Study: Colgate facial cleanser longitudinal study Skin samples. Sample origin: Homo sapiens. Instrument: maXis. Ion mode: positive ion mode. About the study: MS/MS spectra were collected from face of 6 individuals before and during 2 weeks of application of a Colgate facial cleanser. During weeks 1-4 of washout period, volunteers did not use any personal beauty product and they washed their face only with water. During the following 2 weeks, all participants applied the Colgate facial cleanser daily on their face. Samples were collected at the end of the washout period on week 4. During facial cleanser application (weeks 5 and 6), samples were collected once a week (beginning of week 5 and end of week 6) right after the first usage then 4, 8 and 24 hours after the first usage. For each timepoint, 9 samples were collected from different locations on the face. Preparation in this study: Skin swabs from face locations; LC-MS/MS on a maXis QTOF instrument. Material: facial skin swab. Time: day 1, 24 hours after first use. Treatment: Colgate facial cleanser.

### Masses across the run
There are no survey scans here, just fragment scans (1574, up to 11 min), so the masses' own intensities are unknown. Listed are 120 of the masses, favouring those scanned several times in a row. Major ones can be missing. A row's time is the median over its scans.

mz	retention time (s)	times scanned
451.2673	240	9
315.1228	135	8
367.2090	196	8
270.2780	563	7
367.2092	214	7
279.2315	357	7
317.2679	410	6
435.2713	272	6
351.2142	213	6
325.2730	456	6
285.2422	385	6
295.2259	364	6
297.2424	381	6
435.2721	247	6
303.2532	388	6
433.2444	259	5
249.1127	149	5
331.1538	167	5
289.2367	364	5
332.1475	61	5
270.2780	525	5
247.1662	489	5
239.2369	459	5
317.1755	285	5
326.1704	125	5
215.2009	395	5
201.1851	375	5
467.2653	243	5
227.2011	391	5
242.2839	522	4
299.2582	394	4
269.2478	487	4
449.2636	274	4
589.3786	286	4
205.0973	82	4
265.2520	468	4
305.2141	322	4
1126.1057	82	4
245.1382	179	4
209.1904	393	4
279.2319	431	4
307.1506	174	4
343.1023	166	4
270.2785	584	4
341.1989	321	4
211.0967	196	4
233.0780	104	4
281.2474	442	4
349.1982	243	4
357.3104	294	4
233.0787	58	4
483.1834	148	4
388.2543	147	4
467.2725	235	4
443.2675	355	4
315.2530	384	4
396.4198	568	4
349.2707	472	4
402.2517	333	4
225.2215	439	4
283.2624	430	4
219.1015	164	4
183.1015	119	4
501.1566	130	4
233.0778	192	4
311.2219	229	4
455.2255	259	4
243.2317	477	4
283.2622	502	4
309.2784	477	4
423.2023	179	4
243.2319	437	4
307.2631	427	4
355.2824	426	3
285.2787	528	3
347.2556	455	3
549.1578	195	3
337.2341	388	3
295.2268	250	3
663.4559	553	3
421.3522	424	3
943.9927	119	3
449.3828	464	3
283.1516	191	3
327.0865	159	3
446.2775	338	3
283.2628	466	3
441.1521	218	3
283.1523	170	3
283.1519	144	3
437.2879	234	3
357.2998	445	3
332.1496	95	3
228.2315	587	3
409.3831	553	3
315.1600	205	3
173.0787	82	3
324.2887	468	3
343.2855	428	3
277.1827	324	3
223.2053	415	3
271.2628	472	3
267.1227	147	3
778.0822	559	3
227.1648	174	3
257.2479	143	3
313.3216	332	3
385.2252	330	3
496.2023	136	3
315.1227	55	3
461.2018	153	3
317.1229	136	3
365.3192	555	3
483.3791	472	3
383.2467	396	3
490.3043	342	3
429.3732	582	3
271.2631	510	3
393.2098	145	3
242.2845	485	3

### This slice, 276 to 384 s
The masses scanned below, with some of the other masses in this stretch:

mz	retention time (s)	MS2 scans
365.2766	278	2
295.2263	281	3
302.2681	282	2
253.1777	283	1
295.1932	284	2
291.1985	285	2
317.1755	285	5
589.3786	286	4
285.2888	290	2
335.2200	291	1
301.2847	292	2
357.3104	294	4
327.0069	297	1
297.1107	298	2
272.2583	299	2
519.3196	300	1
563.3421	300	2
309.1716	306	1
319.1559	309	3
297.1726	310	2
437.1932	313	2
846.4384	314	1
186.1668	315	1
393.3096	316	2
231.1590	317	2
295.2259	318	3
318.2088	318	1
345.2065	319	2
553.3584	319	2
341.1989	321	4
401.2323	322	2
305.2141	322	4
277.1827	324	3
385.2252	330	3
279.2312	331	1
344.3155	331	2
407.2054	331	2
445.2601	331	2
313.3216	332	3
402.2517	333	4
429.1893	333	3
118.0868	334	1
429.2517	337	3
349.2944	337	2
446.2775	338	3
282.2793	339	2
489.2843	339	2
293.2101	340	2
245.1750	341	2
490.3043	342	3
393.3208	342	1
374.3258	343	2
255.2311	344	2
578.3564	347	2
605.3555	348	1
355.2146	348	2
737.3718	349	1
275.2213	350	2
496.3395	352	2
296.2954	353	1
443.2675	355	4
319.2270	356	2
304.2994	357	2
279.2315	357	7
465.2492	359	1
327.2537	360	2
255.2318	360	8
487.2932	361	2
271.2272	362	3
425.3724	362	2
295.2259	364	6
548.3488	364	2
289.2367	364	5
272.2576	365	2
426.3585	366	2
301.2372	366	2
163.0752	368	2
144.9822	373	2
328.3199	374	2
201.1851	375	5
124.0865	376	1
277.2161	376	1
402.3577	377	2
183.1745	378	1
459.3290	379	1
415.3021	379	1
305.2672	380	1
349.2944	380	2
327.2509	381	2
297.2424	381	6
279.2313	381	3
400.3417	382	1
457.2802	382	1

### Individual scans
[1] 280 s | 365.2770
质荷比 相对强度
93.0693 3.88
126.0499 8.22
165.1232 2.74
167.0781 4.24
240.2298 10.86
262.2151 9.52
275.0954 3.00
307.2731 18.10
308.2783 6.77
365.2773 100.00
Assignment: [M+Na]+ of C19H38N2O3: Lauramidopropyl betaine, CCCCCCCCCCCC(=O)NCCC[N+](C)(C)CC(=O)[O-], or an isomer much like it. (p = 0.91). Class: Carboxylic acids and derivatives.
Peaks:
  93.0693 = C7H9+
  165.1232 = C6H17N2O3+
  167.0781 = C6H12N2NaO2+ (loss of C13H26O)
  365.2773 = C19H38N2NaO3+ (precursor)

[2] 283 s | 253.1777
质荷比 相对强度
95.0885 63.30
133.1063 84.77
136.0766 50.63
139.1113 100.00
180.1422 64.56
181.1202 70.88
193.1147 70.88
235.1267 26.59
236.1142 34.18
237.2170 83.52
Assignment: Tentative composition C15H25O3+. The call may need more than this one scan.

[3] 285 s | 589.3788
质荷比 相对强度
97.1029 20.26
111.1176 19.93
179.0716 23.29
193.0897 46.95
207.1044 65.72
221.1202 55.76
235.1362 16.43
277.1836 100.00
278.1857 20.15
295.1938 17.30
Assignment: The ion is C28H61O8S2+. (p = 0.96).
Peaks:
  111.1176 = C8H15+
  179.0716 = C10H11O3+
  193.0897 = C8H17O3S+
  207.1044 = C9H19O3S+
  221.1202 = C10H21O3S+
  235.1362 = C11H23O3S+
  277.1836 = C14H29O3S+
  295.1938 = C14H31O4S+

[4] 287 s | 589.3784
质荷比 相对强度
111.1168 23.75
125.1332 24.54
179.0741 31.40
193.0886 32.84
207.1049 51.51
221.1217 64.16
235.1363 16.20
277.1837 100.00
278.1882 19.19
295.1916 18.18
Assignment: The ion is C28H61O8S2+. (p = 0.96).
Peaks:
  111.1168 = C8H15+
  125.1332 = C9H17+
  179.0741 = C7H15O3S+
  193.0886 = C8H17O3S+
  207.1049 = C9H19O3S+
  221.1217 = C10H21O3S+
  235.1363 = C11H23O3S+
  277.1837 = C14H29O3S+

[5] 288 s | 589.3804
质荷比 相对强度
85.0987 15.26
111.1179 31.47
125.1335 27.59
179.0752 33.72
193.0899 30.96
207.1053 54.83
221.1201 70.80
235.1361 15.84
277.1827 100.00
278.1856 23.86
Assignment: The ion is C28H61O8S2+. (p = 0.96).
Peaks:
  111.1179 = C8H15+
  125.1335 = C9H17+
  193.0899 = C8H17O3S+
  207.1053 = C9H19O3S+
  221.1201 = C10H21O3S+
  235.1361 = C11H23O3S+
  277.1827 = C14H29O3S+

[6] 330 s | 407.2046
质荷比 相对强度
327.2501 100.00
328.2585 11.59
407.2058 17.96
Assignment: Likely formula C17H36O7S ([M+Na]+, ion C17H36NaO7S+). (p = 0.94). Class: Organic sulfuric acids and derivatives.
Peaks:
  327.2501 = C17H36NaO4+ (loss of SO3)
  407.2058 = C17H36NaO7S+ (precursor)
Candidates for C17H36O7S [M+Na]+, with the chance of each:
  2-[2-(2-undecoxyethoxy)ethoxy]ethyl hydrogen sulfate, CCCCCCCCCCCOCCOCCOCCOS(=O)(=O)O 46%
  not listed 54%

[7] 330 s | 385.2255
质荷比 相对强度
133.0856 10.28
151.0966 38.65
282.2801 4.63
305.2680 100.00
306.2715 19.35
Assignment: Comes out with scan 6, and the two masses fit one molecule, C17H36O7S, as [M+Na]+ there and [M+H]+ here. Tentatively 2-[2-(2-undecoxyethoxy)ethoxy]ethyl hydrogen sulfate, CCCCCCCCCCCOCCOCCOCCOS(=O)(=O)O or a related isomer (C17H36O7S, [M+H]+). (p = 0.62). Class: Organic sulfuric acids and derivatives.
Peaks:
  133.0856 = C6H13O3+
  151.0966 = C6H15O4+
  305.2680 = C17H37O4+ (loss of SO3)

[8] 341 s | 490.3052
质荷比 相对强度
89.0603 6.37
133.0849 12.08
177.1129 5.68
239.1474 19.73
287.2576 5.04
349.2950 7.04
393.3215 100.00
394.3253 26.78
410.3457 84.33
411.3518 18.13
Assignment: Likely formula C21H44O9S ([M+NH4]+, ion C21H48NO9S+). (p = 0.93). Class: Organic sulfuric acids and derivatives.
Peaks:
  89.0603 = C4H9O2+
  133.0849 = C6H13O3+
  177.1129 = C8H17O4+
  287.2576 = C17H35O3+
  349.2950 = C19H41O5+ (loss of C2H7NO4S)
  393.3215 = C21H45O6+ (loss of H3NO3S)
Candidates for C21H44O9S [M+NH4]+, with the chance of each:
  CCCCCCCCCCCOCCOCCOCCOCCOCCOS(=O)(=O)O (in silico) 17%
  not listed 83%

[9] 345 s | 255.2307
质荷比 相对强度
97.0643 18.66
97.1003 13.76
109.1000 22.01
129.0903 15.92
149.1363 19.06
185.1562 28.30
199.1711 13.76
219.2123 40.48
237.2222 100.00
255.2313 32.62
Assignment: Likely formula C16H30O2 ([M+H]+, ion C16H31O2+). (p = 0.91).
Peaks:
  97.0643 = C6H9O+ (loss of C10H22O)
  97.1003 = C7H13+ (loss of C9H18O2)
  109.1000 = C8H13+ (loss of C8H18O2)
  129.0903 = C7H13O2+ (loss of C9H18)
  219.2123 = C16H27+ (loss of 2 H2O)
  237.2222 = C16H29O+ (loss of H2O)
  255.2313 = C16H31O2+ (precursor)
Candidates for C16H30O2 [M+H]+, with the chance of each:
  5-hexadecanolide, CCCCCCCCCCCC1CCCC(=O)O1 14%
  5-Dodecyldihydro-2(3H)-furanone, CCCCCCCCCCCCC1CCC(=O)O1 9%
  not listed 77%

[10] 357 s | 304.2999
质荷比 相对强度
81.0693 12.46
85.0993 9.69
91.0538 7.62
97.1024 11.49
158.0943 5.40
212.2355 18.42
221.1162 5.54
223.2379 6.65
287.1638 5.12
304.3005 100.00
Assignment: The ion is C21H38N+. (p = 0.99). Class: Benzene and substituted derivatives.
Peaks:
  81.0693 = C6H9+
  91.0538 = C7H7+
  97.1024 = C7H13+
  212.2355 = C14H30N+ (loss of C7H8)
  304.3005 = C21H38N+ (precursor)

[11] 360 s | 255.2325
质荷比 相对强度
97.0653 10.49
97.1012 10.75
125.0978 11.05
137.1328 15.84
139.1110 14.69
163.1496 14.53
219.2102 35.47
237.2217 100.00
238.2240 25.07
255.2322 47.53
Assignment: The ion is C16H31O2+. (p = 0.99).
Peaks:
  97.0653 = C6H9O+ (loss of C10H22O)
  97.1012 = C7H13+ (loss of C9H18O2)
  137.1328 = C10H17+ (loss of C6H14O2)
  139.1110 = C9H15O+ (loss of C7H16O)
  219.2102 = C16H27+ (loss of 2 H2O)
  237.2217 = C16H29O+ (loss of H2O)
  255.2322 = C16H31O2+ (precursor)

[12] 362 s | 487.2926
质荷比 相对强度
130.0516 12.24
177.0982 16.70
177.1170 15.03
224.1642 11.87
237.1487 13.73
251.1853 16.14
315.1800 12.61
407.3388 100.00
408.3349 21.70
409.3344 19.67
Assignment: Tentative composition C30H44ClO3+. This scan alone may not settle the call. Much of the strong signal is not assigned to this ion.

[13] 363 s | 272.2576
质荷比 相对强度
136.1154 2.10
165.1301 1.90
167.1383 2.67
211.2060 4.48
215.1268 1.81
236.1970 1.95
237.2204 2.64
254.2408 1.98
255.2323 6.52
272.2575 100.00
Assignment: The ion is C16H34NO2+.

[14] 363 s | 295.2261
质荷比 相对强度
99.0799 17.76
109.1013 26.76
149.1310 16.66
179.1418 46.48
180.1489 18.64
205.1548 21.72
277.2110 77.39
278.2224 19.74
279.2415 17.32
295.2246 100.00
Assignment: The ion is C18H31O3+.

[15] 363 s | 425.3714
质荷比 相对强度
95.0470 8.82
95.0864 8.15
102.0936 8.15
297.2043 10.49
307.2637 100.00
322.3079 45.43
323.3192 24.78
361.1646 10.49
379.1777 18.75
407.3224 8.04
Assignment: Likely formula C25H48N2O3 ([M+H]+, ion C25H49N2O3+). This scan alone may not settle the call. (p = 0.90).
Peaks:
  95.0864 = C7H11+
  307.2637 = C20H35O2+ (loss of C5H14N2O)
  322.3079 = C21H40NO+ (loss of C4H9NO2)
Candidates, with the chance of each:
  CCCCCCCCC=CCCCCCCCC(=O)NCCC[N+](C)(C)CC(=O)[O-] as [M+H]+ 34%
  CCCCCCCCC=CCCCCCCCC(=O)NCCC[N+](C)(C)CC(=O)O as [M]+ 17%
  CCCCCCC=CCCCCCCCCCC(=O)NCCC[N+](C)(C)CC(=O)[O-] as [M+H]+ 5%
  not listed 44%

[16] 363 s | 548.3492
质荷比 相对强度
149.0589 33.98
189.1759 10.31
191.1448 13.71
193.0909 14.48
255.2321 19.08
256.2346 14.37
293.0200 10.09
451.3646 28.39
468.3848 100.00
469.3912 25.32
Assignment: Tentative composition C24H54NO10S+. This scan alone may not settle the call. Much of the strong signal is not assigned to this ion.

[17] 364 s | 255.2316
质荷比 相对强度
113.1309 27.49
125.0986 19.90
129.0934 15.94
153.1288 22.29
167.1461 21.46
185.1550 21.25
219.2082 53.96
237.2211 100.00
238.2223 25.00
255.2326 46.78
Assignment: The ion is C16H31O2+. Possibly formed in the source.

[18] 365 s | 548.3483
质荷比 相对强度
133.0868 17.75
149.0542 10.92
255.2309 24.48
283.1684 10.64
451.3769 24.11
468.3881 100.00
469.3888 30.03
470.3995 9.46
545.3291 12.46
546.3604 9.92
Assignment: Tentative composition C24H54NO10S+. This scan alone may not settle the call.

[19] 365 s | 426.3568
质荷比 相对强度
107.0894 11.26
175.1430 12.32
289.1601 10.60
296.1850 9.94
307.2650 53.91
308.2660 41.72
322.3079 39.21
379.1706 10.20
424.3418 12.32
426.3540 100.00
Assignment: Tentative composition C25H48NO4+.

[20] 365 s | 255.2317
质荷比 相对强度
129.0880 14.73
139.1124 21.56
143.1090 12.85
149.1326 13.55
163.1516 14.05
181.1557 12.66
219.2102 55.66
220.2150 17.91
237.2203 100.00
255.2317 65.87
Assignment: The ion is C16H31O2+. Possibly formed in the source. (p = 1.00).
Peaks:
  139.1124 = C9H15O+ (loss of C7H16O)
  219.2102 = C16H27+ (loss of 2 H2O)
  237.2203 = C16H29O+ (loss of H2O)
  255.2317 = C16H31O2+ (precursor)

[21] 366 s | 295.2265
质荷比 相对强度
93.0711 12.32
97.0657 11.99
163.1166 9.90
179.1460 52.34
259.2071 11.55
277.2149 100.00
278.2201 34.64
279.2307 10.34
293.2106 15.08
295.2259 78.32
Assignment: Likely formula C18H30O3 ([M+H]+, ion C18H31O3+). (p = 0.85).
Peaks:
  93.0711 = C7H9+
  97.0657 = C6H9O+ (loss of C12H22O2)
  259.2071 = C18H27O+ (loss of 2 H2O)
  277.2149 = C18H29O2+ (loss of H2O)
  295.2259 = C18H31O3+ (precursor)

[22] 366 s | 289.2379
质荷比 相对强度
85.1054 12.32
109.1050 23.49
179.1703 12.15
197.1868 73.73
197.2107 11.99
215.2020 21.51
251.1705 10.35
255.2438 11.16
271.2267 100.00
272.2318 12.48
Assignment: Tentatively the lipid MG 13:0 (C16H32O4, [M+H]+). Much of the strong signal is not assigned to this ion.

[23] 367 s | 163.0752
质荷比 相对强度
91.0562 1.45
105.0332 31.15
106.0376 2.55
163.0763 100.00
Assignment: The ion is C10H11O2+. (p = 1.00).
Peaks:
  105.0332 = C7H5O+ (loss of C3H6O)
  163.0763 = C10H11O2+ (precursor)
Candidates, with the chance of each:
  Allyl benzoate, C=CCOC(=O)c1ccccc1 as [M+H]+ 38%
  Benzoylacetone, CC(=O)CC(=O)c1ccccc1 as [M+H]+ 11%
  3-hydroxypropyl benzoate, O=C(OCCCO)c1ccccc1 as [M+H-H2O]+ 6%
  not listed 45%

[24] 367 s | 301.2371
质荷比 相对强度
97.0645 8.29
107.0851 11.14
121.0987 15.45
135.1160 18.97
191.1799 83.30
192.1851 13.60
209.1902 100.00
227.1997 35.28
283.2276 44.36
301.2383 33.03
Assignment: Tentatively the lipid MG 14:1 (C17H32O4, [M+H]+). (p = 0.50).
Peaks:
  97.0645 = C6H9O+
  107.0851 = C8H11+
  135.1160 = C10H15+
  191.1799 = C14H23+
  209.1902 = C14H25O+ (loss of C3H8O3)
  227.1997 = C14H27O2+ (loss of C3H6O2)
  283.2276 = C17H31O3+ (loss of H2O)
  301.2383 = C17H33O4+ (precursor)

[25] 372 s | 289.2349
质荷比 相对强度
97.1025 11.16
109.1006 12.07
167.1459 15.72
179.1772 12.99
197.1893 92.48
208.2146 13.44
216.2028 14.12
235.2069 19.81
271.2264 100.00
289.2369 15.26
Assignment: Likely formula C16H32O4 ([M+H]+, ion C16H33O4+). (p = 0.92). Class: Glycerolipids. This scan alone may not settle the call.
Peaks:
  97.1025 = C7H13+ (loss of C9H20O4)
  109.1006 = C8H13+
  197.1893 = C13H25O+ (loss of C3H8O3)
  235.2069 = C16H27O+ (loss of 3 H2O)
  271.2264 = C16H31O3+ (loss of H2O)
  289.2369 = C16H33O4+ (precursor)

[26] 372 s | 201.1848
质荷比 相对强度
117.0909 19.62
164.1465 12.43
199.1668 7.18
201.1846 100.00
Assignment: Likely formula C12H24O2 ([M+H]+, ion C12H25O2+). (p = 0.86). Class: Fatty Acyls.
Peaks:
  117.0909 = C6H13O2+ (loss of C6H12)
  201.1846 = C12H25O2+ (precursor)
Candidates for C12H24O2 [M+H]+, with the chance of each:
  Hexyl hexanoate, CCCCCCOC(=O)CCCCC 42%
  Hexyl isohexanoate, CCCCCCOC(=O)CCC(C)C 5%
  not listed 53%

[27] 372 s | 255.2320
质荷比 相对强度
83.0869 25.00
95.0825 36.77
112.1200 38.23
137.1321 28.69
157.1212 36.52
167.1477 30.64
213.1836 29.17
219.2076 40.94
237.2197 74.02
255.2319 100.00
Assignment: The ion is C16H31O2+.

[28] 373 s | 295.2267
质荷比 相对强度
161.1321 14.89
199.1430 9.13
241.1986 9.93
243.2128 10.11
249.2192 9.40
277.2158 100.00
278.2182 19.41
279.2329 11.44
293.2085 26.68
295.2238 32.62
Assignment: Likely formula C18H30O3 ([M+H]+, ion C18H31O3+). (p = 0.90).
Peaks:
  161.1321 = C12H17+ (loss of C6H14O3)
  277.2158 = C18H29O2+ (loss of H2O)
  295.2238 = C18H31O3+ (precursor)

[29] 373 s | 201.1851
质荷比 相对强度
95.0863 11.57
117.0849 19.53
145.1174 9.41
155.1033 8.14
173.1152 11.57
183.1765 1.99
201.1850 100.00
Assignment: Likely formula C12H24O2 ([M+H]+, ion C12H25O2+).

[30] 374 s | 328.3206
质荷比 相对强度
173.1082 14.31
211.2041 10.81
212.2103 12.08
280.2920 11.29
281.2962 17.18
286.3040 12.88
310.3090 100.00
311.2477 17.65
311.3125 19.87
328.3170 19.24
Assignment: Likely formula C20H41NO2 ([M+H]+, ion C20H42NO2+).

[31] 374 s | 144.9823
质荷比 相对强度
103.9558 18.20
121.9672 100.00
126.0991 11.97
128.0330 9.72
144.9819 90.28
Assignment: Tentative composition C5H2N2NaS+. This scan alone may not settle the call. Much of the strong signal is not assigned to this ion.

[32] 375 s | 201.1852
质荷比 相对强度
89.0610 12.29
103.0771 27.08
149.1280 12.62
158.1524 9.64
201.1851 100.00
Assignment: The ion is C12H25O2+. This scan alone may not settle the call.

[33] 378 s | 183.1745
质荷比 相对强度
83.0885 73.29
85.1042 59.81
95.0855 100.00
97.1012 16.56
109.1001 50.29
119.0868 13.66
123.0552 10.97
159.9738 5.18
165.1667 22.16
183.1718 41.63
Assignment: Comes out with scan 26, and the two masses fit one molecule, C12H24O2, as [M+H]+ there and [M+H-H2O]+ here. That would make the ion C12H23O+.

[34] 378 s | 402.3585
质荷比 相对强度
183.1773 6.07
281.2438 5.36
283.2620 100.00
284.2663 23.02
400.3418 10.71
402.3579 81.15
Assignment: Tentatively 2-hexadecanoyloxyethyl-bis(2-hydroxyethyl)-methylazanium, CCCCCCCCCCCCCCCC(=O)OCC[N+](C)(CCO)CCO or a related isomer (C23H48NO4, [M]+). (p = 0.69).
Peaks:
  283.2620 = C18H35O2+ (loss of C5H13NO2)
  402.3579 = C23H48NO4+ (precursor)

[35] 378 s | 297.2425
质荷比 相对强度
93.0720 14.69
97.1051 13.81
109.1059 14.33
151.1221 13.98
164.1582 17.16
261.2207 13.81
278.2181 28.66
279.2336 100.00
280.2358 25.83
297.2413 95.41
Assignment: The ion is C18H33O3+.

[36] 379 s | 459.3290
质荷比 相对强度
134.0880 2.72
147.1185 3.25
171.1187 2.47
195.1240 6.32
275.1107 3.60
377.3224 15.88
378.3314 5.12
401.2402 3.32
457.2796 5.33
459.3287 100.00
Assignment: Tentative composition C23H48NaO7+. This ion alone may not settle the call.

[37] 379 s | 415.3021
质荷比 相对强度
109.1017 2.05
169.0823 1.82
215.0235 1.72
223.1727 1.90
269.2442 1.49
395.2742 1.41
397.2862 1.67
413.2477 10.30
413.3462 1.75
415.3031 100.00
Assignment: Tentative composition C21H44NaO6+. This ion alone may not settle the call.

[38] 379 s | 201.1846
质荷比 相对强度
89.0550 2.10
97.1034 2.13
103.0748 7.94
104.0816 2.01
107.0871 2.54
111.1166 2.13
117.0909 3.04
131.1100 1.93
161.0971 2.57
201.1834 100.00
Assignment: Likely formula C12H24O2 ([M+H]+, ion C12H25O2+).

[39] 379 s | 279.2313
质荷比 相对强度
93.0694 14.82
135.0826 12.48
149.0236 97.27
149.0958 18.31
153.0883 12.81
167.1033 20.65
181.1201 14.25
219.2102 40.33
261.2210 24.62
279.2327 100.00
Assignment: The ion is C18H31O2+. This scan alone may not settle the call.

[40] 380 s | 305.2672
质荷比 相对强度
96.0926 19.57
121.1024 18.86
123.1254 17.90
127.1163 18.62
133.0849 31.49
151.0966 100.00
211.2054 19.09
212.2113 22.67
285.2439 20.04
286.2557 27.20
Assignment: Likely formula C17H36O4 ([M+H]+, ion C17H37O4+). This scan alone may not settle the call. (p = 0.88).
Peaks:
  121.1024 = C9H13+
  151.0966 = C6H15O4+ (loss of C11H22)
  211.2054 = C14H27O+
Candidates for C17H36O4 [M+H]+, with the chance of each:
  2-[2-(2-undecoxyethoxy)ethoxy]ethanol, CCCCCCCCCCCOCCOCCOCCO 24%
  2-[2-[2-(3-methyldecoxy)ethoxy]ethoxy]ethanol, CCCCCCCC(C)CCOCCOCCOCCO 4%
  2-[2-[2-(2-methyldecoxy)ethoxy]ethoxy]ethanol, CCCCCCCCC(C)COCCOCCOCCO 3%
  2-[2-(2-undecan-5-yloxyethoxy)ethoxy]ethanol, CCCCCCC(CCCC)OCCOCCOCCO 3%
  not listed 66%

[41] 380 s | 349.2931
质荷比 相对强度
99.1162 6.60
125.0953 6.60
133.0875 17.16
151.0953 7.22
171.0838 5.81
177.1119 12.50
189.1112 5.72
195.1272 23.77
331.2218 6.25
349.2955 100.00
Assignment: Tentative composition C19H41O5+.

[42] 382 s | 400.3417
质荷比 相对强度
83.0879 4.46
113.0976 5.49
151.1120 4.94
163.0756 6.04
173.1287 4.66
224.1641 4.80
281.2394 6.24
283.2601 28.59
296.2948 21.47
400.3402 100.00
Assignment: The ion is C23H46NO4+. This scan alone may not settle the call.

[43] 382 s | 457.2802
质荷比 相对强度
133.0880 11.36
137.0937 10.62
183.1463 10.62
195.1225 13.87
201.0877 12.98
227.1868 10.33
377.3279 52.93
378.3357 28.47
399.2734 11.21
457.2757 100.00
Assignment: Tentative composition C22H42NaO8+. This scan alone may not settle the call.

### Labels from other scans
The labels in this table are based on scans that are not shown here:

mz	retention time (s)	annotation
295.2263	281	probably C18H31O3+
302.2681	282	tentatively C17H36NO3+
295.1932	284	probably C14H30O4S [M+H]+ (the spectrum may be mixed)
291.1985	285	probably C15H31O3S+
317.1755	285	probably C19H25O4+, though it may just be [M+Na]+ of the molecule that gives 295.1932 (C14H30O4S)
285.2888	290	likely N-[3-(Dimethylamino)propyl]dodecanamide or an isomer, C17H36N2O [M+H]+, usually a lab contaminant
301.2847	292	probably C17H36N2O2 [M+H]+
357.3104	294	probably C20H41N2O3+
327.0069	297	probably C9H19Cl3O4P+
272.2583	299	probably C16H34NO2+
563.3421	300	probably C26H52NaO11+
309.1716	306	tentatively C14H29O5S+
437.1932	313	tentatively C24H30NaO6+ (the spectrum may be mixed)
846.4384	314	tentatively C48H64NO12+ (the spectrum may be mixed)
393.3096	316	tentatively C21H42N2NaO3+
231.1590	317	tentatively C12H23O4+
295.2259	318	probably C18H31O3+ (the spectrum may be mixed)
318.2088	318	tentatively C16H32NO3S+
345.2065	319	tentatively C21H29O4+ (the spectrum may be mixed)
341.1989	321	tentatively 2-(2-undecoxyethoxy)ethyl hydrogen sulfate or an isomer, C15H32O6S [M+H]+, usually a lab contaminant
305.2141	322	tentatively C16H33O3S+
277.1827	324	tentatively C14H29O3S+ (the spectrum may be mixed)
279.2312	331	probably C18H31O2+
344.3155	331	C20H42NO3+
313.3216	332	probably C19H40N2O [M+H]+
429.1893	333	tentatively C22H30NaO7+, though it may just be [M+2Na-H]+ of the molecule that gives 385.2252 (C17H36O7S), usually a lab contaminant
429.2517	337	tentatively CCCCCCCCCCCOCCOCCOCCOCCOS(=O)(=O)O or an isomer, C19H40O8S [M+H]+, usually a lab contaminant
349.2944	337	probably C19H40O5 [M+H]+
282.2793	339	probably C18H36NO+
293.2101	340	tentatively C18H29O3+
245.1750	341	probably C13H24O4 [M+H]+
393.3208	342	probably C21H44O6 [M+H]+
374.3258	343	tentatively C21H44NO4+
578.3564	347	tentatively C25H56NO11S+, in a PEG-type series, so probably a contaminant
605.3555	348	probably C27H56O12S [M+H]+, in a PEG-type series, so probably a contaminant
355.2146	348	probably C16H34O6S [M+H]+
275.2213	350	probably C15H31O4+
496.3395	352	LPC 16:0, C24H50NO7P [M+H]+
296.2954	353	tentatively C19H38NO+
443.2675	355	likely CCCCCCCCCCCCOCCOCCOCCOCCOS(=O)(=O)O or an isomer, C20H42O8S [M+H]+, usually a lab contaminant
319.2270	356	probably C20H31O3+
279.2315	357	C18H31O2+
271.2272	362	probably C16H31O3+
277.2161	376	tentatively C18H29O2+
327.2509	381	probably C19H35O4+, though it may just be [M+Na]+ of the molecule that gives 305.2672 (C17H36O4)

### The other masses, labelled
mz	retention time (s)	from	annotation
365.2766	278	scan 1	Lauramidopropyl betaine or an isomer, C19H38N2O3 [M+Na]+, usually a lab contaminant
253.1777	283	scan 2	tentatively C15H25O3+
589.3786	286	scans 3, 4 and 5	C28H61O8S2+
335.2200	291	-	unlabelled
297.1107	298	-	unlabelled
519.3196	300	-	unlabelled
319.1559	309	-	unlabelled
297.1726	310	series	probably a PEG-type polymer or detergent, in a series 44.026 Da apart in neutral mass
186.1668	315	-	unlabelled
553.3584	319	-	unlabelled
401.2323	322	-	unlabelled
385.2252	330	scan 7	tentatively 2-[2-(2-undecoxyethoxy)ethoxy]ethyl hydrogen sulfate or an isomer, C17H36O7S [M+H]+, usually a lab contaminant
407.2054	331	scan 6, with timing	probably [M+Na]+ of the molecule that gives 385.2252 (C17H36O7S), usually a lab contaminant
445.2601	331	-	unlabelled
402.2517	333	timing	probably [M+NH4]+ of the molecule that gives 385.2252 (C17H36O7S), usually a lab contaminant
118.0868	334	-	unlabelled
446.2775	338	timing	probably [M+NH4]+ of the molecule that gives 429.2517 (tentatively CCCCCCCCCCCOCCOCCOCCOCCOS(=O)(=O)O or an isomer), usually a lab contaminant
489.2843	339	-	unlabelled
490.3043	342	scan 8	probably C21H44O9S [M+NH4]+, in a PEG-type series, so probably a contaminant
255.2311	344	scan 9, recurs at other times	probably C16H30O2 [M+H]+ (perhaps background, or a peak's tail)
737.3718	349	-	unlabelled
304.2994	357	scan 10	C21H38N+
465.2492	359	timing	probably [M+Na]+ of the molecule that gives 443.2675 (likely CCCCCCCCCCCCOCCOCCOCCOCCOS(=O)(=O)O or an isomer), usually a lab contaminant
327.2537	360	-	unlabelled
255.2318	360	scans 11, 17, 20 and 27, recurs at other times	C16H31O2+ (perhaps background, or a peak's tail)
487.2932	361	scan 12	tentatively C30H44ClO3+ (the spectrum may be mixed)
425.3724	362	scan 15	probably C25H48N2O3 [M+H]+
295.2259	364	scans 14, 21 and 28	probably C18H30O3 [M+H]+
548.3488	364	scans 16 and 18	tentatively C24H54NO10S+ (the spectrum may be mixed)
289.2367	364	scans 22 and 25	tentatively MG 13:0, C16H32O4 [M+H]+ (the spectrum may be mixed), often an added standard
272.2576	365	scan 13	probably C16H34NO2+
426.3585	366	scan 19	tentatively C25H48NO4+
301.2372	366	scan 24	tentatively MG 14:1, C17H32O4 [M+H]+
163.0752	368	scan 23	C10H11O2+
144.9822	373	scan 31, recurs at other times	tentatively C5H2N2NaS+ (the spectrum may be mixed) (perhaps background, or a peak's tail)
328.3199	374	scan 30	probably C20H41NO2 [M+H]+
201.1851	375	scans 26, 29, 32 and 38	probably C12H24O2 [M+H]+
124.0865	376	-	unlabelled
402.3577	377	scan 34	tentatively 2-hexadecanoyloxyethyl-bis(2-hydroxyethyl)-methylazanium or an isomer, C23H48NO4 [M]+, usually a lab contaminant
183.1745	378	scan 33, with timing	probably [M+H-H2O]+ of the molecule that gives 201.1851 (C12H24O2)
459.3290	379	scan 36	tentatively C23H48NaO7+
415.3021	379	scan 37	tentatively C21H44NaO6+
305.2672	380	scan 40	probably C17H36O4 [M+H]+
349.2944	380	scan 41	tentatively C19H41O5+
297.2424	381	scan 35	probably C18H33O3+
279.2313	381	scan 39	probably C18H31O2+
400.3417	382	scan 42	probably C23H46NO4+
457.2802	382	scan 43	tentatively C22H42NaO8+

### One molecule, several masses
- At 330 s, 3 masses probably come from one molecule, tentatively 2-[2-(2-undecoxyethoxy)ethoxy]ethyl hydrogen sulfate or an isomer (C17H36O7S), usually a lab contaminant: 385.2252 [M+H]+, 407.2054 [M+Na]+ and 402.2517 [M+NH4]+.
- At 337 s, 2 masses probably come from one molecule, tentatively CCCCCCCCCCCOCCOCCOCCOCCOS(=O)(=O)O or an isomer (C19H40O8S), usually a lab contaminant: 429.2517 [M+H]+ and 446.2775 [M+NH4]+.
- At 355 s, 2 masses probably come from one molecule, likely CCCCCCCCCCCCOCCOCCOCCOCCOS(=O)(=O)O or an isomer (C20H42O8S), usually a lab contaminant: 443.2675 [M+H]+ and 465.2492 [M+Na]+.
- At 375 s, 2 masses probably come from one molecule, C12H24O2: 201.1851 [M+H]+ and 183.1745 [M+H-H2O]+.